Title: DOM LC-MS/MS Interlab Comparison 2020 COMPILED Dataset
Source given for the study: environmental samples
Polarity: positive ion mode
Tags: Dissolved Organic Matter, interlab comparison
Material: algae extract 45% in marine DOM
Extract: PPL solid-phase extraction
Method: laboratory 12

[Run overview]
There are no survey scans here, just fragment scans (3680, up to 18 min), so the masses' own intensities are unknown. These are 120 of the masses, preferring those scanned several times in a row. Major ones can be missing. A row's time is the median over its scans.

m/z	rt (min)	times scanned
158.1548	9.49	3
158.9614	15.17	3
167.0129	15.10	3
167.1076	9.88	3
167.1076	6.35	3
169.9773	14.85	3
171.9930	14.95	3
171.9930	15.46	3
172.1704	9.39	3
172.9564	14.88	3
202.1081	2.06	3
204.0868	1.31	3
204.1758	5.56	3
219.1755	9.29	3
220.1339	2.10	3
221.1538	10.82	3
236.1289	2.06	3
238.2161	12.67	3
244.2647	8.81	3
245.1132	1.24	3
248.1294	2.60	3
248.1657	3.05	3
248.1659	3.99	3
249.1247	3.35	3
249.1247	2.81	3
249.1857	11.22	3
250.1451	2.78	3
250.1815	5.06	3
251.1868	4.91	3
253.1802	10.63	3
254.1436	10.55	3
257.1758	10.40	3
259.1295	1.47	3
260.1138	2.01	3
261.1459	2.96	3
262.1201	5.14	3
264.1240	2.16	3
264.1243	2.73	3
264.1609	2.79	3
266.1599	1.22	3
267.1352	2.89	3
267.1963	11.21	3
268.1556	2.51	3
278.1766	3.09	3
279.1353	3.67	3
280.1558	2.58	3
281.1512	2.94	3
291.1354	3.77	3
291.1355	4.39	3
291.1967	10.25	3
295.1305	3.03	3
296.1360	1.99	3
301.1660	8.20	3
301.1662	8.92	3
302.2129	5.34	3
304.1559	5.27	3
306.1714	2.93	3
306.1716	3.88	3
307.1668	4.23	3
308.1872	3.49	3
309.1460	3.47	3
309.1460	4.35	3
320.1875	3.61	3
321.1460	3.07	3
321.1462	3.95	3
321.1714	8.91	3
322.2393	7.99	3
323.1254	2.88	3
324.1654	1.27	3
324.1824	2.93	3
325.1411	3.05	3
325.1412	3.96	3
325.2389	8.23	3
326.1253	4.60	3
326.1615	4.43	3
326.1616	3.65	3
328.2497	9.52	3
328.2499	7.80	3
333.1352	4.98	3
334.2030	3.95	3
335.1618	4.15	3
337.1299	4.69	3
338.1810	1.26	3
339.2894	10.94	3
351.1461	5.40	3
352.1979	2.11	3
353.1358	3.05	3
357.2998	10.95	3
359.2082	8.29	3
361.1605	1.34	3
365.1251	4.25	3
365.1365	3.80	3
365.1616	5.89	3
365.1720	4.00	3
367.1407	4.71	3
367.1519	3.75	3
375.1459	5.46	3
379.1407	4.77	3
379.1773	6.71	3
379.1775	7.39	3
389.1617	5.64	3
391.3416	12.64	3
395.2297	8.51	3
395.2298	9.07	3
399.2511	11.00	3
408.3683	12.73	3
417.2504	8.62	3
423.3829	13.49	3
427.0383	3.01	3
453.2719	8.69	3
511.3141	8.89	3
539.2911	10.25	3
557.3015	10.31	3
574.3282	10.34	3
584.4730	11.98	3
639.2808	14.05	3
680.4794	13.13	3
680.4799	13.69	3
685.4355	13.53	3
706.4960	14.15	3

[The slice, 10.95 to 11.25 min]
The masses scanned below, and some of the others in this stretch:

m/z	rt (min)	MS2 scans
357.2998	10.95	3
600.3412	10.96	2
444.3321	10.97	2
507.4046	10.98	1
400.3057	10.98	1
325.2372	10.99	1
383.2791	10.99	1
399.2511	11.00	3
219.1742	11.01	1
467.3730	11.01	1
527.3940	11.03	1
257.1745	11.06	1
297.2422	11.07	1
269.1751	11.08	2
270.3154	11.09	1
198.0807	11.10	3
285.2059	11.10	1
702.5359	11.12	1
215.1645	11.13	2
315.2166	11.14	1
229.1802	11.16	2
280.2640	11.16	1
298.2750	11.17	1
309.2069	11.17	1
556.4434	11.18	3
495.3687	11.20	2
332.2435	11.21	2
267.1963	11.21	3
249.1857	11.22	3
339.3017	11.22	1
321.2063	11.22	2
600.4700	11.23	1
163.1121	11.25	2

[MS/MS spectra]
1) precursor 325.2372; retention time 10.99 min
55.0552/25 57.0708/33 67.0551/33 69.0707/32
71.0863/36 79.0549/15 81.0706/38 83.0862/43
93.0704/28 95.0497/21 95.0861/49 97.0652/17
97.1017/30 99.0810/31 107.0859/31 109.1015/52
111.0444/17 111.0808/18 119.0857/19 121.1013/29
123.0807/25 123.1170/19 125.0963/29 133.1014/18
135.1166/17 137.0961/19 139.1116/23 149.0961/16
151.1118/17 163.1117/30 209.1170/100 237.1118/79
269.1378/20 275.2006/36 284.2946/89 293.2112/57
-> Likely formula C19H32O4 ([M+H]+, ion C19H33O4+). (p = 0.77)

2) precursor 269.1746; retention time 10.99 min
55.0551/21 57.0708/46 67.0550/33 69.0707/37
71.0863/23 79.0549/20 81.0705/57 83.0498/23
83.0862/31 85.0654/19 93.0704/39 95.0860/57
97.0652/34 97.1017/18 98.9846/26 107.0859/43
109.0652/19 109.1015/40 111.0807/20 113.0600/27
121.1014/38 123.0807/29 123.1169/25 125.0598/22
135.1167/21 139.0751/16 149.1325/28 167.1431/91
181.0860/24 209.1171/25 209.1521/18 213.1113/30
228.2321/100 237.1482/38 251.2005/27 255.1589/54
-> Likely formula C15H24O4 ([M+H]+, ion C15H25O4+). (p = 0.82)

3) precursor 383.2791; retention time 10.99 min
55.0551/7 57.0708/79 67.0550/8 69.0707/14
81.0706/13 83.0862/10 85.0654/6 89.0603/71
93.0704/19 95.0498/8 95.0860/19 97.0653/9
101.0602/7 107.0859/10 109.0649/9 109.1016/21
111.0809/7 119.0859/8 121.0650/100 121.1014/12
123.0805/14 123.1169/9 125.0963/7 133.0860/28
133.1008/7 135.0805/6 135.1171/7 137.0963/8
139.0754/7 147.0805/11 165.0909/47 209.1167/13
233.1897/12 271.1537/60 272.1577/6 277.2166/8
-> [M+H]+ of C22H38O5; a weak lead is Triton X-45(n=4), CC(C)(C)CC(C)(C)c1ccc(OCCOCCOCCOCCO)cc1 or something close to it. (p = 0.51).
Chance of each structure for C22H38O5 [M+H]+:
Triton X-45(n=4), CC(C)(C)CC(C)(C)c1ccc(OCCOCCOCCOCCO)cc1 0.29
other 0.71

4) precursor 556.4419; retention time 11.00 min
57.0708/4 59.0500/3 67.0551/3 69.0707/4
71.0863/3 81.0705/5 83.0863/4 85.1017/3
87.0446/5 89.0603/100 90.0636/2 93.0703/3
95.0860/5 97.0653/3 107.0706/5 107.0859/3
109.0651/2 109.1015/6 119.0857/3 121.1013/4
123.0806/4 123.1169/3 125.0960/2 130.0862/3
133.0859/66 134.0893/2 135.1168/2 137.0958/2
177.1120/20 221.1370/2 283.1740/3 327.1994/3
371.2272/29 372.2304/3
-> [M+NH4]+ of C28H58O9; probably Octaethylene glycol monododecyl ether, CCCCCCCCCCCCOCCOCCOCCOCCOCCOCCOCCOCCO or a near isomer. (p = 0.71)

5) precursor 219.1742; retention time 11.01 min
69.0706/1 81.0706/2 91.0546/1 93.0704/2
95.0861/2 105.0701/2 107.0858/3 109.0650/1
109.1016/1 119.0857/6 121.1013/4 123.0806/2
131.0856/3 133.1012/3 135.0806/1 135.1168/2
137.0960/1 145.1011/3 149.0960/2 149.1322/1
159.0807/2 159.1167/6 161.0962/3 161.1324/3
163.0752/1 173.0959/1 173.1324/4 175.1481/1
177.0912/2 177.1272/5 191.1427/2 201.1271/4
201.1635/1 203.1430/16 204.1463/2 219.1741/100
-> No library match. Formula: undetermined. Precursor loses C2H4 to 191.1427, C3H6 to 177.1272, C2H6O to 173.1324. Low-mass fragments fit 145.1011 C11H13+, 131.0856 C10H11+, 119.0857 C9H11+, 107.0858 C8H11+, 95.0861 C7H11+.

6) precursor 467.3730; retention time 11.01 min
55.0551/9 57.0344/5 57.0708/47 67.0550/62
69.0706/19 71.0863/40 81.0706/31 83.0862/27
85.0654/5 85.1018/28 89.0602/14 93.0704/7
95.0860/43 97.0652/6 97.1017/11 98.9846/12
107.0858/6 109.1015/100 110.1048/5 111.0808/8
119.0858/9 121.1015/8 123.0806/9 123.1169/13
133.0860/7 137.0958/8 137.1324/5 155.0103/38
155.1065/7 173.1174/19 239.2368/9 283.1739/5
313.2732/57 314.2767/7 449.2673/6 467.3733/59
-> Peaks explained: 109.1015 C8H13+, 67.0550 C5H7+, 57.0708 C4H9+. Best ion formula, uncertain: C28H51O5+. (p = 0.81)

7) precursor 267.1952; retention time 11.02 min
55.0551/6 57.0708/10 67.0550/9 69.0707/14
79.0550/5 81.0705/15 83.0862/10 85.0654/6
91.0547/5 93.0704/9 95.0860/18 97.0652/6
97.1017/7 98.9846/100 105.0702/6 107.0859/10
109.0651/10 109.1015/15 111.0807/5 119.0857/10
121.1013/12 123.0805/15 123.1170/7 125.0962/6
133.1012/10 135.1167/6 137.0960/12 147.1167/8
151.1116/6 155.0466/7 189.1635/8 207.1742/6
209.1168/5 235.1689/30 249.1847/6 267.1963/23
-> Ion formula C16H27O3+; adduct and structure open. (p = 1.00)

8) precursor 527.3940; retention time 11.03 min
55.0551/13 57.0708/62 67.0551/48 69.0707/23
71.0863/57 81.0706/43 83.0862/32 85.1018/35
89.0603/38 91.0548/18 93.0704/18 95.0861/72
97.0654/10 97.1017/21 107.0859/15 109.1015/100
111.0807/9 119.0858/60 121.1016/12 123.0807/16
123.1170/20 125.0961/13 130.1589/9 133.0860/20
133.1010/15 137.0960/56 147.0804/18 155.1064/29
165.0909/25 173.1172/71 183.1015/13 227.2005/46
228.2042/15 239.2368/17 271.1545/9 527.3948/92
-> Best ion formula, uncertain: C30H55O7+. Another ion of the same compound would help confirm this. (p = 0.50)

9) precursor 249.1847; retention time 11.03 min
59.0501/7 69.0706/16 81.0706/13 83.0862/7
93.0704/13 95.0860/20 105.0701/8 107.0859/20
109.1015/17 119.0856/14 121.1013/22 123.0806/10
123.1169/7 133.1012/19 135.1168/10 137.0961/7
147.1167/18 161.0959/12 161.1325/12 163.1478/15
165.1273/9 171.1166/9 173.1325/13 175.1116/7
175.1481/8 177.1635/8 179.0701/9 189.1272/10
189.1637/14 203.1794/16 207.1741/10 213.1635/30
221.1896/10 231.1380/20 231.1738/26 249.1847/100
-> Ion formula C16H25O2+; adduct and structure open. (p = 1.00)

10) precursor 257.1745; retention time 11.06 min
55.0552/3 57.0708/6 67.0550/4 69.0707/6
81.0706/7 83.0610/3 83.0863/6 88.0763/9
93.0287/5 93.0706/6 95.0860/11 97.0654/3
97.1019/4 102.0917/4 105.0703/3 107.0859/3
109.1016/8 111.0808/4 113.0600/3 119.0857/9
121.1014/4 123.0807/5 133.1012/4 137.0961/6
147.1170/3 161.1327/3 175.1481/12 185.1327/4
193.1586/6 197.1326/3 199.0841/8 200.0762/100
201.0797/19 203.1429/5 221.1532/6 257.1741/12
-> Ion formula C14H25O4+; adduct and structure open. Another ion of the same compound would help confirm this.

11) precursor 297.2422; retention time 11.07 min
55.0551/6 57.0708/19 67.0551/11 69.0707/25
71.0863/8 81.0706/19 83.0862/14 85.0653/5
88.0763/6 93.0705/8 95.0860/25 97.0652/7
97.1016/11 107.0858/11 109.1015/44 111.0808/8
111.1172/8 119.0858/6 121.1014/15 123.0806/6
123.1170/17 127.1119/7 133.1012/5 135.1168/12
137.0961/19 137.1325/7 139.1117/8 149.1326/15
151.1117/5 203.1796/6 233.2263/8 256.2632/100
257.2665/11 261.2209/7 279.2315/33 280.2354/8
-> Ion formula C18H33O3+; adduct and structure open. (p = 1.00)

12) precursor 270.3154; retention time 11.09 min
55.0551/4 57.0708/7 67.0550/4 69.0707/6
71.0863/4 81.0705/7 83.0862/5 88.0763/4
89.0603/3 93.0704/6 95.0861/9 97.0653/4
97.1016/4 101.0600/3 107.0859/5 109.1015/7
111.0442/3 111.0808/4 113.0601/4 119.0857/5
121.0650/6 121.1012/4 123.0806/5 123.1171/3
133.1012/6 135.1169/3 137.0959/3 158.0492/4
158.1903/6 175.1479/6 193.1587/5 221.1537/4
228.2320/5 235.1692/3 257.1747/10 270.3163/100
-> Best ion formula, uncertain: C18H40N+. This scan alone may not settle the call.

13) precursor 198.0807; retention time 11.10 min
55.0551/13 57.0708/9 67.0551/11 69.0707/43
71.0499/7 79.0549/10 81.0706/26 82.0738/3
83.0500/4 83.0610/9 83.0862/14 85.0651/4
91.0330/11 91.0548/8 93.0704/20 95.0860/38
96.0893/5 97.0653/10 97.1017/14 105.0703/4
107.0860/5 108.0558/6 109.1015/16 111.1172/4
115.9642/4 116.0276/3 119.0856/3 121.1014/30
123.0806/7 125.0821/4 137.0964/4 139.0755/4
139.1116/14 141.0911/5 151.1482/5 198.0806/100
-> Assigned product ions: 91.0330 C2H7N2S+, 83.0610 C4H7N2+, 55.0551 C4H7+. Tentatively 2-N-cyclopropyl-6-methylsulfanyl-1,3,5-triazine-2,4-diamine, CSc1nc(N)nc(NC2CC2)n1 (C7H11N5S, [M+H]+). (p = 0.53).
Chance of each structure for C7H11N5S [M+H]+:
2-N-cyclopropyl-6-methylsulfanyl-1,3,5-triazine-2,4-diamine, CSc1nc(N)nc(NC2CC2)n1 0.53
6-methylsulfanyl-2-N-prop-2-enyl-1,3,5-triazine-2,4-diamine, C=CCNc1nc(N)nc(SC)n1 0.06
other 0.41

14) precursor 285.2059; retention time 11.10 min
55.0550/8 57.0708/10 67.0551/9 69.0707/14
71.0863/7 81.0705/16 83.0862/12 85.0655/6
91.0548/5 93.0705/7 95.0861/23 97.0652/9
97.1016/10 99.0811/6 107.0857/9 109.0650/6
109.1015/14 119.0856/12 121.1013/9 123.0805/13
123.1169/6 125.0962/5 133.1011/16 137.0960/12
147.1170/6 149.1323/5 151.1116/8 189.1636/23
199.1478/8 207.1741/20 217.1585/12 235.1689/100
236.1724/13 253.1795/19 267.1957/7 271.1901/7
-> Fragments: 137.0960 C9H13O+, 119.0856 C9H11+, 109.1015 C8H13+, 95.0861 C7H11+, 81.0705 C6H9+, 69.0707 C5H9+. Likely formula C16H28O4 ([M+H]+, ion C16H29O4+).

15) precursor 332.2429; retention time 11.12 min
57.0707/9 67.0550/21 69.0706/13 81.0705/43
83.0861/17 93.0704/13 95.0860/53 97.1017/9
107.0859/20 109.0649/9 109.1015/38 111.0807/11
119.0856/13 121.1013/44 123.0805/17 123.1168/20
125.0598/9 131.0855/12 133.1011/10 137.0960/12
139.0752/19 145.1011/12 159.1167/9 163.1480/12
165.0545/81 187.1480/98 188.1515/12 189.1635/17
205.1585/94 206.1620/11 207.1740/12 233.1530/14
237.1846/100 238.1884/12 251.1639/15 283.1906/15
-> Likely formula C17H30O5 ([M+NH4]+, ion C17H34NO5+).

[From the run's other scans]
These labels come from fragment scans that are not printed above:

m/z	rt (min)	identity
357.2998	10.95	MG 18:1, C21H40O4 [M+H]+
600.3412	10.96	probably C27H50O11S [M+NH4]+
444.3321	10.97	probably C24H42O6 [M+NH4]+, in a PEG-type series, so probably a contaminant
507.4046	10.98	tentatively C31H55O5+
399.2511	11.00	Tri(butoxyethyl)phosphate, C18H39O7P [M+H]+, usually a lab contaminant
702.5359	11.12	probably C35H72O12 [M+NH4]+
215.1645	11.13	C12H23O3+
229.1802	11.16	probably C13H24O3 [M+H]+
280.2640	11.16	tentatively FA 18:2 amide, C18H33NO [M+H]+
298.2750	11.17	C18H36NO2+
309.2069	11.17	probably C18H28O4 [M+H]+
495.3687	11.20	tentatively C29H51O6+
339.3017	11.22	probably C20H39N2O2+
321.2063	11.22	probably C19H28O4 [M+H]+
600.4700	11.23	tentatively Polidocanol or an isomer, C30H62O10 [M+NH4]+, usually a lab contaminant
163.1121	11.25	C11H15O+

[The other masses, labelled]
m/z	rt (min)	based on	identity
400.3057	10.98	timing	probably [M+NH4]+ of the molecule that gives 383.2791 (tentatively Triton X-45(n=4) or an isomer), usually a lab contaminant
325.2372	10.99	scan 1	probably C19H32O4 [M+H]+
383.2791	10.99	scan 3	tentatively Triton X-45(n=4) or an isomer, C22H38O5 [M+H]+, usually a lab contaminant
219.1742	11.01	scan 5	not assigned
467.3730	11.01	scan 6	tentatively C28H51O5+
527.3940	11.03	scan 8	tentatively C30H55O7+
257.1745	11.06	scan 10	probably C14H25O4+
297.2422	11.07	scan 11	C18H33O3+
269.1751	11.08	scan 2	probably C15H24O4 [M+H]+
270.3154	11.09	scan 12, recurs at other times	tentatively C18H40N+ (perhaps background, or a peak's tail)
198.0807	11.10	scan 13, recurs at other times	tentatively 2-N-cyclopropyl-6-methylsulfanyl-1,3,5-triazine-2,4-diamine, C7H11N5S [M+H]+ (perhaps background, or a peak's tail)
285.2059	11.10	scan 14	probably C16H28O4 [M+H]+
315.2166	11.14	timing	probably [M+H]+ of the molecule that gives 332.2435 (C17H30O5)
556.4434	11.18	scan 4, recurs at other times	likely Octaethylene glycol monododecyl ether or an isomer, C28H58O9 [M+NH4]+, usually a lab contaminant (perhaps background, or a peak's tail)
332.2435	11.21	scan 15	probably C17H30O5 [M+NH4]+
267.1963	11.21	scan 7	C16H27O3+
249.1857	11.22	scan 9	C16H25O2+

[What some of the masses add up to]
- At 10.99 min, 2 masses probably come from one molecule, tentatively Triton X-45(n=4) or an isomer (C22H38O5), usually a lab contaminant: 383.2791 [M+H]+ and 400.3057 [M+NH4]+.
- At 11.21 min, 2 masses probably come from one molecule, C17H30O5: 332.2435 [M+NH4]+ and 315.2166 [M+H]+.